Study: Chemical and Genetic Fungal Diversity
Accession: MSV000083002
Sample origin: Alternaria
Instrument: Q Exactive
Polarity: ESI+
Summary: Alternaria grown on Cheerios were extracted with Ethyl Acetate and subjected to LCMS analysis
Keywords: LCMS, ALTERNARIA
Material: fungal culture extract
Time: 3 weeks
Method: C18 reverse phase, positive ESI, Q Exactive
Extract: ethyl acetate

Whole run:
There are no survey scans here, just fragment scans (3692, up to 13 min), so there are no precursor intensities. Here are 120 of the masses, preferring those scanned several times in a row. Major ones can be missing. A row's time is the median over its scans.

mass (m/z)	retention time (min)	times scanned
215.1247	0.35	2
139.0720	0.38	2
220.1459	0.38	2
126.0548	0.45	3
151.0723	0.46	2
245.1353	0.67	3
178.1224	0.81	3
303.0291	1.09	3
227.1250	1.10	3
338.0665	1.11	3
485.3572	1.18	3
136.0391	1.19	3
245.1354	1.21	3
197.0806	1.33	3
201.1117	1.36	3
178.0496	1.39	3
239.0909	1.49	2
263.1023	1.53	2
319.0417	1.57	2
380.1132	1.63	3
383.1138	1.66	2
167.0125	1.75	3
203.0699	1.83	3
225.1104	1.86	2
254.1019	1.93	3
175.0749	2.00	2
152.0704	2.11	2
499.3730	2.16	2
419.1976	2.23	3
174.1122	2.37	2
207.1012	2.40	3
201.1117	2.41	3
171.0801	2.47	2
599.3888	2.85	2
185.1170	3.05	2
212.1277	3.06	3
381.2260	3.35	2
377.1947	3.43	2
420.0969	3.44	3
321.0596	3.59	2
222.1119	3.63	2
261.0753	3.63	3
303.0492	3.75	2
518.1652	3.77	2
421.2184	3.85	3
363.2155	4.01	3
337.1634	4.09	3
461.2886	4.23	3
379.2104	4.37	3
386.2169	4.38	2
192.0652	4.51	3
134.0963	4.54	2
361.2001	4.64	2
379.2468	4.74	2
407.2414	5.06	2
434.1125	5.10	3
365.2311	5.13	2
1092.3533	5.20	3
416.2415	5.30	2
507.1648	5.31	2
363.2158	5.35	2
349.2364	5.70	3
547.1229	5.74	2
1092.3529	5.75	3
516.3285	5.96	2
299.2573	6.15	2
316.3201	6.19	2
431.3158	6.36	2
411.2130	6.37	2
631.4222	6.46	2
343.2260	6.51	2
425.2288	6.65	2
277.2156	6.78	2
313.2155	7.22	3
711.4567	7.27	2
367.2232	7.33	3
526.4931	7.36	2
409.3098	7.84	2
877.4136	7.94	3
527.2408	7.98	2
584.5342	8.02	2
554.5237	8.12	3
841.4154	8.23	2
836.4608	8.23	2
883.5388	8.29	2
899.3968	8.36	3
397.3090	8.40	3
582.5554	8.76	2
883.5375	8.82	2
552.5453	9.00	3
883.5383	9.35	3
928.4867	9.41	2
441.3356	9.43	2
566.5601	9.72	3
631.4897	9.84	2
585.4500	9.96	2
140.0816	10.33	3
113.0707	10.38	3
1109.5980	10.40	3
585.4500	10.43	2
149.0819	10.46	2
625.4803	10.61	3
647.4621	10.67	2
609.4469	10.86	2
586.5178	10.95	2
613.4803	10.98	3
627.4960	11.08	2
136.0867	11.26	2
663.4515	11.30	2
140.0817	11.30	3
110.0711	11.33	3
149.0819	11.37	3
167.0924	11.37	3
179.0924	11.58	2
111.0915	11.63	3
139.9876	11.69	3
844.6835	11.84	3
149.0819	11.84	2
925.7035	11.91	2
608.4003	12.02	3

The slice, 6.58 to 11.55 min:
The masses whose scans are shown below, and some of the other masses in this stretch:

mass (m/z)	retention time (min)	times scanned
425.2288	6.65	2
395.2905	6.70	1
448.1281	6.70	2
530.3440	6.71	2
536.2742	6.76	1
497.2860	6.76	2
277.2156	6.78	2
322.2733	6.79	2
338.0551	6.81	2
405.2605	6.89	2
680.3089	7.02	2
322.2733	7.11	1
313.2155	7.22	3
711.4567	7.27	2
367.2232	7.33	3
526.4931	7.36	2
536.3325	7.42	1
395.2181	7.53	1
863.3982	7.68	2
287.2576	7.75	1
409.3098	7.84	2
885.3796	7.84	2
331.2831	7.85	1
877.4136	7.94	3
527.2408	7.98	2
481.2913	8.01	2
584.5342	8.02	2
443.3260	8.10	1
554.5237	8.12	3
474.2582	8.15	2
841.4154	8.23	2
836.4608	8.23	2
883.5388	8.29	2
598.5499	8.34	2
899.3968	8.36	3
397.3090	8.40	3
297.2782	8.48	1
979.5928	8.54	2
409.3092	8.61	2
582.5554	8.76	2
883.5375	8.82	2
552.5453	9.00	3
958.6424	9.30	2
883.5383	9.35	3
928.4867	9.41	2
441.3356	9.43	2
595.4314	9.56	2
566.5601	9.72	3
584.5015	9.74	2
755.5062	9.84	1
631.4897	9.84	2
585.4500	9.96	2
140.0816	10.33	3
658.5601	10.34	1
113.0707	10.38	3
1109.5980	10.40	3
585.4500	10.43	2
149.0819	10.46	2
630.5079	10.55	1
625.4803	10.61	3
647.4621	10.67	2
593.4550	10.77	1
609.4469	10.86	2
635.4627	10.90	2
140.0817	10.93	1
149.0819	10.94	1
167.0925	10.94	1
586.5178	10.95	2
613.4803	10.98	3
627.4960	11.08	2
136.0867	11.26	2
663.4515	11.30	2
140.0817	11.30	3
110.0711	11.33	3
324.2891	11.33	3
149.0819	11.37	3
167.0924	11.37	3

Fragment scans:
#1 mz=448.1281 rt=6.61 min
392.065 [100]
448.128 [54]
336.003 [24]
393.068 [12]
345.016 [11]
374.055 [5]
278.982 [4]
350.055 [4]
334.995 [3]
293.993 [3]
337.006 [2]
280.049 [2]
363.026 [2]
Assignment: Likely metal adduct ion.

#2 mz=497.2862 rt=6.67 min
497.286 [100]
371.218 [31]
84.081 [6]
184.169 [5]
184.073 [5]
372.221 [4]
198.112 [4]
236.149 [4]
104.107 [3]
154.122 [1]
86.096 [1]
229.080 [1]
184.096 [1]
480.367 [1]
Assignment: Fragments with one fitting formula: 104.107 C5H14NO+, 84.081 C5H10N+. Commonly read as 84.081 (lysine or pipecolate immonium), though other structures fit.

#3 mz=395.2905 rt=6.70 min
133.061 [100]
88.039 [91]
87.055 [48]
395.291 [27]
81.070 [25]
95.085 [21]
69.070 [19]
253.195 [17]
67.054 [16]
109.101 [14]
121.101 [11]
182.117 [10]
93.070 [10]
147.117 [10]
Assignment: Tentatively the lipid FA 18:2 amide of asparagine (C22H38N2O4, [M+H]+).
Fragment ions:
- 67.054 C5H7+
- 69.070 C5H9+
- 81.070 C6H9+
- 87.055 C3H7N2O+
- 88.039 C3H6NO2+
- 93.070 C7H9+
- 95.085 C7H11+
- 109.101 C8H13+
- 133.061 C4H9N2O3+
- 147.117 C11H15+
- 182.117 C10H16NO2+
- 253.195 C19H25+
- 395.291 precursor

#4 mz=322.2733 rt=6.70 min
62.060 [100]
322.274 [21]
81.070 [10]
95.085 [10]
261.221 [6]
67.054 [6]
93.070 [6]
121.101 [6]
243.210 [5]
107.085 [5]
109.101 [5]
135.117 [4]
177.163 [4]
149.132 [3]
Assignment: Tentatively the lipid NAE 18:3 (C20H35NO2, [M+H]+).
Fragment ions:
- 62.060 C2H8NO+
- 67.054 C5H7+
- 81.070 C6H9+
- 93.070 C7H9+
- 95.085 C7H11+
- 107.085 C8H11+
- 109.101 C8H13+
- 135.117 C10H15+ loss of C10H21NO2
- 243.210 C18H27+
- 261.221 C18H29O+ loss of C2H7NO
- 322.274 precursor

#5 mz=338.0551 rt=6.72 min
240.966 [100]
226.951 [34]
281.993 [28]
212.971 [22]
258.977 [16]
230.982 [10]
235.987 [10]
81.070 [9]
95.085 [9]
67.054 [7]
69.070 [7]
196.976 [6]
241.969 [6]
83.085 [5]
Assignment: Likely inorganic or metal-containing ion. A better scan would help confirm this.

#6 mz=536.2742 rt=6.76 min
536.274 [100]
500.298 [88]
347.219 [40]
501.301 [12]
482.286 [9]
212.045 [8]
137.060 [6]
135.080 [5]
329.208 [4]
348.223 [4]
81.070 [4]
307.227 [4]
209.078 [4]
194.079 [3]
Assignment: Ion C27H44ClNNaO6+, likely [M+Na]+ of C27H44ClNO6; structure open.
Fragment ions:
- 81.070 C6H9+
- 135.080 C9H11O+
- 137.060 C8H9O2+
- 209.078 C9H14NaO4+
- 212.045 C8H12ClNNaO2+
- 329.208 C19H30NaO3+
- 347.219 C19H32NaO4+ loss of C8H12ClNO2
- 500.298 C27H43NNaO6+ loss of HCl
- 536.274 precursor

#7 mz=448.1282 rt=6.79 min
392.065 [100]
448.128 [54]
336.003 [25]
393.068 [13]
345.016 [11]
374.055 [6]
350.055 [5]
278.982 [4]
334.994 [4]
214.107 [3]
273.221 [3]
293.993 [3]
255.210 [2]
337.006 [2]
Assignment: Likely metal adduct ion.

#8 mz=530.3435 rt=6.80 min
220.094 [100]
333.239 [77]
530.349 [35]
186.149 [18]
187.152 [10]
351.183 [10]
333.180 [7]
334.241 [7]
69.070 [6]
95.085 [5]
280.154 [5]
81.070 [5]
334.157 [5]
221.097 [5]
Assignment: Fragments with one fitting formula: 95.085 C7H11+, 81.070 C6H9+, 69.070 C5H9+.

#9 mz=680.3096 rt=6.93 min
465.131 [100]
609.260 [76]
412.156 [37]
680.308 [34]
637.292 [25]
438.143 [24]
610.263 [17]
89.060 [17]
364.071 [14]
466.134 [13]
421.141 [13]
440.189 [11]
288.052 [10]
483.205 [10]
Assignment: Fragments with one fitting formula: 89.060 C4H9O2+. Commonly read as 89.060 (polyethylene glycol unit), though other structures fit.

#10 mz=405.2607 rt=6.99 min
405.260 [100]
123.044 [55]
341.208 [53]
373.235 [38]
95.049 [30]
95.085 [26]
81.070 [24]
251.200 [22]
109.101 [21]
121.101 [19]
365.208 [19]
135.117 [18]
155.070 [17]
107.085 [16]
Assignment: Losses from the precursor: CH4O to 373.235. Fragments with one fitting formula: 155.070 C8H11O3+, 135.117 C10H15+, 123.044 C7H7O2+, 109.101 C8H13+, 107.085 C8H11+, 95.085 C7H11+, 95.049 C6H7O+, 81.070 C6H9+.

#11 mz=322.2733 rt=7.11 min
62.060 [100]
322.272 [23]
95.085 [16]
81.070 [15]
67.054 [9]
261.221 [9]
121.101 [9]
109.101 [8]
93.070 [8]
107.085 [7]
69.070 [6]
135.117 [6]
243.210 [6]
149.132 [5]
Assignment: Tentatively the lipid NAE 18:3 (C20H35NO2, [M+H]+).
Fragment ions:
- 62.060 C2H8NO+
- 67.054 C5H7+
- 69.070 C5H9+
- 81.070 C6H9+
- 93.070 C7H9+
- 95.085 C7H11+
- 107.085 C8H11+
- 109.101 C8H13+
- 135.117 C10H15+ loss of C10H21NO2
- 149.132 C11H17+ loss of C9H19NO2
- 243.210 C18H27+
- 261.221 C18H29O+ loss of C2H7NO
- 322.272 precursor

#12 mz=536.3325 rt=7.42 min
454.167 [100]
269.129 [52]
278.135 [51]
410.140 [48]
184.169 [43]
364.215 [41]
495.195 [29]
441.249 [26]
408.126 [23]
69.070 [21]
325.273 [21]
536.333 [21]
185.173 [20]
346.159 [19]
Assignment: Fragments with one fitting formula: 69.070 C5H9+.

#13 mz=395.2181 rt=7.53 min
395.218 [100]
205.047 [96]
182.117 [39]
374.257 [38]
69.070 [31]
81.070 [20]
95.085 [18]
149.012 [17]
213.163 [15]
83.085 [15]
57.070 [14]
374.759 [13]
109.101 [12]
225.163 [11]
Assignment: Ion C23H32NaO4+, likely [M+Na]+ of C23H32O4; structure open.
Fragment ions:
- 57.070 C4H9+
- 69.070 C5H9+
- 81.070 C6H9+
- 83.085 C6H11+
- 95.085 C7H11+
- 109.101 C8H13+
- 205.047 C9H10NaO4+ loss of C14H22
- 213.163 C16H21+ loss of C7H11NaO4
- 225.163 C17H21+ loss of C6H11NaO4
- 395.218 precursor

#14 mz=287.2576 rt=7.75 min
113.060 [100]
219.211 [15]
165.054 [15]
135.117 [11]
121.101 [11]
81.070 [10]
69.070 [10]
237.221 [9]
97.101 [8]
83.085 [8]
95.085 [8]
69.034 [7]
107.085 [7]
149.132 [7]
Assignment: Ion C17H35O3+, likely [M+H]+ of C17H34O3; structure open.
Chance of each structure for C17H34O3 [M+H]+:
- methyl 9-hydroxyhexadecanoate, CCCCCCCC(O)CCCCCCCC(=O)OC, p=0.06
- Methyl 16-hydroxyhexadecanoate, COC(=O)CCCCCCCCCCCCCCCO, p=0.05
- none of these, p=0.89
Fragment ions:
- 69.034 C4H5O+
- 69.070 C5H9+
- 81.070 C6H9+
- 83.085 C6H11+
- 95.085 C7H11+
- 97.101 C7H13+ loss of C10H22O3
- 107.085 C8H11+
- 113.060 C6H9O2+
- 135.117 C10H15+
- 149.132 C11H17+
- 219.211 C16H27+
- 237.221 C16H29O+

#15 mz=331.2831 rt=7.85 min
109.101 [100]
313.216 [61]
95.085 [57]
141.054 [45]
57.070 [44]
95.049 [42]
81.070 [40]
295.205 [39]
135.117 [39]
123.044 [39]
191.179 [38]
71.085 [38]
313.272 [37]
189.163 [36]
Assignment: Ion C19H39O4+, likely [M+H]+ of C19H38O4; structure open.
Fragment ions:
- 57.070 C4H9+
- 71.085 C5H11+
- 81.070 C6H9+
- 95.049 C6H7O+
- 95.085 C7H11+
- 109.101 C8H13+
- 135.117 C10H15+

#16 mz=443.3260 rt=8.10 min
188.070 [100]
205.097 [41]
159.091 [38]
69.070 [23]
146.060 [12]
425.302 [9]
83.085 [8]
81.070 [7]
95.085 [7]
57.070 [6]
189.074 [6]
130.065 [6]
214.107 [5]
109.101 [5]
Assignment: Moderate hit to C16:0 N-Acyl Tryptophan, CCCCCCCCCCCCCCCC(=O)NC(Cc1c[nH]c2ccccc12)C(=O)O; C27H42N2O3 as [M+H]+. The formula is firmer than the structure. Chain, branch and double-bond positions are not determined. (Organic acids and derivatives > Carboxylic acids and derivatives).
Fragment ions:
- 81.070 C6H9+
- 83.085 C6H11+
- 95.085 C7H11+
- 109.101 C8H13+
- 130.065 C9H8N+
- 146.060 C9H8NO+
- 159.091 C10H11N2+
- 188.070 C11H10NO2+
- 205.097 C11H13N2O2+

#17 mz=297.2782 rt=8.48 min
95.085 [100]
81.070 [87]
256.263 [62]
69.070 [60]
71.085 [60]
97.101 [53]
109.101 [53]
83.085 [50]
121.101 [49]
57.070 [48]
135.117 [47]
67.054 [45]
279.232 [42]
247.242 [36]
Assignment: The ion is C19H37O2+. Likely class: Fatty Acyls.
Fragment ions:
- 57.070 C4H9+
- 67.054 C5H7+
- 69.070 C5H9+
- 71.085 C5H11+
- 81.070 C6H9+
- 83.085 C6H11+
- 95.085 C7H11+
- 97.101 C7H13+
- 109.101 C8H13+ loss of C11H24O2
- 135.117 C10H15+
- 247.242 C18H31+

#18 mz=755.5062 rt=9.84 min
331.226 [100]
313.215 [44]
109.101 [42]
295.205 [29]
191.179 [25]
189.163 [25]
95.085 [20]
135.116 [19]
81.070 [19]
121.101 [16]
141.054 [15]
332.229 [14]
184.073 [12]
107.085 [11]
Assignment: Fragments with one fitting formula: 141.054 C7H9O3+, 135.116 C10H15+, 109.101 C8H13+, 107.085 C8H11+, 95.085 C7H11+, 81.070 C6H9+.

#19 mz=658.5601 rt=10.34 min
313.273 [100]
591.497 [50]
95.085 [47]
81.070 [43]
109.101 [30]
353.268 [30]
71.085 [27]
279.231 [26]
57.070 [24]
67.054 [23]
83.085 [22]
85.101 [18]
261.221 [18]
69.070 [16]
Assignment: The ion is C38H76NO7+.
Fragment ions:
- 57.070 C4H9+
- 67.054 C5H7+
- 69.070 C5H9+
- 71.085 C5H11+
- 81.070 C6H9+
- 83.085 C6H11+
- 85.101 C6H13+
- 95.085 C7H11+
- 109.101 C8H13+
- 261.221 C18H29O+
- 279.231 C18H31O2+
- 313.273 C19H37O3+
- 353.268 C21H37O4+
- 591.497 C37H67O5+

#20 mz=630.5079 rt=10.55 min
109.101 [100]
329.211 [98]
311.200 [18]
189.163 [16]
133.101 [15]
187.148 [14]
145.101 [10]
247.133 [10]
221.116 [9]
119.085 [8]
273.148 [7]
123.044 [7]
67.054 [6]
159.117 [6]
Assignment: Ion C39H68NO5+, likely [M+NH4]+ of C39H64O5; structure open.
Fragment ions:
- 67.054 C5H7+
- 109.101 C8H13+
- 119.085 C9H11+
- 123.044 C7H7O2+
- 133.101 C10H13+
- 145.101 C11H13+
- 159.117 C12H15+
- 187.148 C14H19+
- 189.163 C14H21+
- 247.133 C15H19O3+
- 273.148 C17H21O3+
- 311.200 C21H27O2+
- 329.211 C21H29O3+

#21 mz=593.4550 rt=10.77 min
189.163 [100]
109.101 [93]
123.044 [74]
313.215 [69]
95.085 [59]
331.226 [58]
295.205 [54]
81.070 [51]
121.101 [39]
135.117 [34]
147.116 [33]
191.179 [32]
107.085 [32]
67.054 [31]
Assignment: Best ion formula, uncertain: C39H61O4+.
Fragment ions:
- 67.054 C5H7+
- 81.070 C6H9+
- 95.085 C7H11+
- 107.085 C8H11+
- 109.101 C8H13+
- 123.044 C7H7O2+
- 135.117 C10H15+
- 147.116 C11H15+
- 189.163 C14H21+
- 191.179 C14H23+
- 295.205 C21H27O+
- 313.215 C21H29O2+
- 331.226 C21H31O3+

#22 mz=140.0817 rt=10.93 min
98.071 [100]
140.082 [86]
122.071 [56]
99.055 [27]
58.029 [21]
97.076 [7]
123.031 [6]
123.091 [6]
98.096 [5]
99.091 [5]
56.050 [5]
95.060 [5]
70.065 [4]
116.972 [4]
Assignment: The ion is C6H10N3O+.
Fragment ions:
- 56.050 C3H6N+ loss of C3H4N2O
- 58.029 C2H4NO+ loss of C4H6N2
- 70.065 C4H8N+ loss of C2H2N2O
- 95.060 C5H7N2+ loss of CH3NO
- 97.076 C5H9N2+ loss of HNCO
- 98.071 C4H8N3+ loss of C2H2O
- 99.055 C4H7N2O+ loss of C2H3N
- 122.071 C6H8N3+ loss of H2O
- 140.082 precursor

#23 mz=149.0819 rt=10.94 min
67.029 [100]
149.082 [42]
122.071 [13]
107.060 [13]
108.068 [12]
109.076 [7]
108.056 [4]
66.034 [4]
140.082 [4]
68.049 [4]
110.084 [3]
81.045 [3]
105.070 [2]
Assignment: The ion is C7H9N4+.
Fragment ions:
- 66.034 C4H4N+ loss of C3H5N3
- 67.029 C3H3N2+ loss of C4H6N2
- 107.060 C6H7N2+ loss of CH2N2
- 108.056 C5H6N3+ loss of C2H3N
- 108.068 C6H8N2+•
- 109.076 C6H9N2+ loss of CN2
- 122.071 C6H8N3+ loss of HCN
- 149.082 precursor

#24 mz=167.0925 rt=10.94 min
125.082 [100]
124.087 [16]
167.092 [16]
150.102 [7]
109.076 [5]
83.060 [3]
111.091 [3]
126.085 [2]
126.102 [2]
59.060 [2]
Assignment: Ion C7H11N4O+, likely [M+H]+ of C7H10N4O; structure open.
Chance of each structure for C7H10N4O [M+H]+:
- CC(=O)Nc1nc(C)nc(C)n1 (in silico), p=0.06
- CC(=O)Nc1nnc(C)c(C)n1 (in silico), p=0.05
- N-[6-(methylamino)pyrimidin-4-yl]acetamide, CNc1cc(NC(C)=O)ncn1, p=0.04
- none of these, p=0.85
Fragment ions:
- 109.076 C6H9N2+ loss of CH2N2O
- 124.087 C6H10N3+ loss of HNCO
- 125.082 C5H9N4+ loss of C2H2O
- 167.092 precursor

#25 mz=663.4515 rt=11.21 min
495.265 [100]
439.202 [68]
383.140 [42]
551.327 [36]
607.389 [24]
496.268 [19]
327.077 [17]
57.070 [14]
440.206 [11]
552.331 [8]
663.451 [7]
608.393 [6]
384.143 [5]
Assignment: Tris(2,4-di-tert-butylphenyl)phosphate, C42H63O4P, [M+H]+, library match (level 2). SMILES CC(C)(C)c1ccc(OP(=O)(Oc2ccc(C(C)(C)C)cc2C(C)(C)C)Oc2ccc(C(C)(C)C)cc2C(C)(C)C)c(C(C)(C)C)c1. (Organic phosphoric acids and derivatives).
Fragment ions:
- 327.077 C18H16O4P+
- 383.140 C22H24O4P+
- 439.202 C26H32O4P+
- 495.265 C30H40O4P+ loss of C12H24
- 551.327 C34H48O4P+ loss of C8H16
- 607.389 C38H56O4P+ loss of C4H8
- 663.451 precursor

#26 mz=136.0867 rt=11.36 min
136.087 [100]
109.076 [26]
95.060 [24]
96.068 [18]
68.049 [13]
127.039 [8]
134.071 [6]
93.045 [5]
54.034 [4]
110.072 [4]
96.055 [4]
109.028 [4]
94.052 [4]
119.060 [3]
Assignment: The ion is C7H10N3+.
Fragment ions:
- 54.034 C3H4N+ loss of C4H6N2
- 68.049 C4H6N+ loss of C3H4N2
- 93.045 C5H5N2+ loss of C2H5N
- 94.052 C5H6N2+•
- 95.060 C5H7N2+ loss of C2H3N
- 96.055 C4H6N3+ loss of C3H4
- 109.076 C6H9N2+ loss of HCN
- 110.072 C5H8N3+ loss of C2H2
- 119.060 C7H7N2+ loss of NH3
- 136.087 precursor

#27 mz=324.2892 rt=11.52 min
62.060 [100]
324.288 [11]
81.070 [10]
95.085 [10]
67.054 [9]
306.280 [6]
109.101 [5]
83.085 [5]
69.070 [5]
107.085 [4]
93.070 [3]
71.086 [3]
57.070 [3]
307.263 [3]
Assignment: The ion is C20H38NO2+. Likely class: Organonitrogen compounds.
Fragment ions:
- 62.060 C2H8NO+
- 67.054 C5H7+
- 69.070 C5H9+
- 81.070 C6H9+
- 83.085 C6H11+
- 95.085 C7H11+
- 109.101 C8H13+
- 306.280 C20H36NO+ loss of H2O
- 324.288 precursor

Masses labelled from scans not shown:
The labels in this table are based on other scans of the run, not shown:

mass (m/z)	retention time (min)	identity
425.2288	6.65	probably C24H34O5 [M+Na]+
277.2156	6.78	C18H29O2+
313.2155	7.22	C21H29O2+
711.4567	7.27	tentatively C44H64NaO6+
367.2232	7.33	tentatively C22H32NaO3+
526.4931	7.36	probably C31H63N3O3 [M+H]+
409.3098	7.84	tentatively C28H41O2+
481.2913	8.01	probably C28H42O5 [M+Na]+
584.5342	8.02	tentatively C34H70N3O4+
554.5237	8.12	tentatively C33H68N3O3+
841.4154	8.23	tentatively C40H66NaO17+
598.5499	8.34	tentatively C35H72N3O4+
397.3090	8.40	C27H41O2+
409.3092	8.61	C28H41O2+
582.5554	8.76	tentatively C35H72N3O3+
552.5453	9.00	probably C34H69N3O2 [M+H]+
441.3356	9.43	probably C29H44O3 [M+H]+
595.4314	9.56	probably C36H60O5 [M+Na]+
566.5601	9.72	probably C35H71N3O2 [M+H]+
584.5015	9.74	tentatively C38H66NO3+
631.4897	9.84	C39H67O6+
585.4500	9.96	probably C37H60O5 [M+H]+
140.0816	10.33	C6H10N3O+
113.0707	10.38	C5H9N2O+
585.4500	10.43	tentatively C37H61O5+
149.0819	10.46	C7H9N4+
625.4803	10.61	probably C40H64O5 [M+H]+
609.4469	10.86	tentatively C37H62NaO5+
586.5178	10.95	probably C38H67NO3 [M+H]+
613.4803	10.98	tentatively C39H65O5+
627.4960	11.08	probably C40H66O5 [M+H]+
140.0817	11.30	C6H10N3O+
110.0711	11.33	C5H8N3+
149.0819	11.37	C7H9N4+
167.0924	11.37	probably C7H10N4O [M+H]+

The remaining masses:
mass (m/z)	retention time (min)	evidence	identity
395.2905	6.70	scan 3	tentatively FA 18:2 amide of asparagine, C22H38N2O4 [M+H]+
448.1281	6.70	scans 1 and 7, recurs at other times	probably a metal adduct ion (perhaps background, or a peak's tail)
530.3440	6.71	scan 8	no label
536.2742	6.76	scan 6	probably C27H44ClNO6 [M+Na]+
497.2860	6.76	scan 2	no label
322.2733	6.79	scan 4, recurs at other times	tentatively NAE 18:3, C20H35NO2 [M+H]+ (perhaps background, or a peak's tail)
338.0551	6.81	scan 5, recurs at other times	probably an inorganic or metal-containing ion (perhaps background, or a peak's tail)
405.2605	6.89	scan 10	no label
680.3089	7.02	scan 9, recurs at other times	no label (perhaps background, or a peak's tail)
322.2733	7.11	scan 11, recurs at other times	tentatively NAE 18:3, C20H35NO2 [M+H]+ (perhaps background, or a peak's tail)
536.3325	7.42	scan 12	no label
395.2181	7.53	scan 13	probably C23H32O4 [M+Na]+
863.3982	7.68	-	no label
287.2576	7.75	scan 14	probably C17H34O3 [M+H]+
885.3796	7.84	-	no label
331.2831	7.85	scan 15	probably C19H38O4 [M+H]+
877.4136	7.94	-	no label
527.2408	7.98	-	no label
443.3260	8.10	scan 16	tentatively C16:0 N-Acyl Tryptophan or an isomer, C27H42N2O3 [M+H]+
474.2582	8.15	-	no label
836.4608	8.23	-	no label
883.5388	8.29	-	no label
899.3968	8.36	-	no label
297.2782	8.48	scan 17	C19H37O2+
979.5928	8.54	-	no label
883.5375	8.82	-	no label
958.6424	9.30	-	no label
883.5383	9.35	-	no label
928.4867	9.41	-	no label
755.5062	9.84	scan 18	no label
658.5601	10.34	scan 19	C38H76NO7+
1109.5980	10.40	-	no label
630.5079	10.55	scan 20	probably C39H64O5 [M+NH4]+
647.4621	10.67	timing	probably [M+Na]+ of the molecule that gives 625.4803 (C40H64O5)
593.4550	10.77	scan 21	tentatively C39H61O4+
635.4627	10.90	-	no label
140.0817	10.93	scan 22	C6H10N3O+
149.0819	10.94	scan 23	C7H9N4+
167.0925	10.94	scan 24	probably C7H10N4O [M+H]+
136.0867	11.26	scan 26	C7H10N3+
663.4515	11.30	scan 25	putatively Tris(2,4-di-tert-butylphenyl)phosphate, C42H63O4P [M+H]+, usually a lab contaminant
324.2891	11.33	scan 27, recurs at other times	C20H38NO2+ (perhaps background, or a peak's tail)

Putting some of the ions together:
- At 10.61 min, 2 masses probably come from one molecule, C40H64O5: 625.4803 [M+H]+ and 647.4621 [M+Na]+.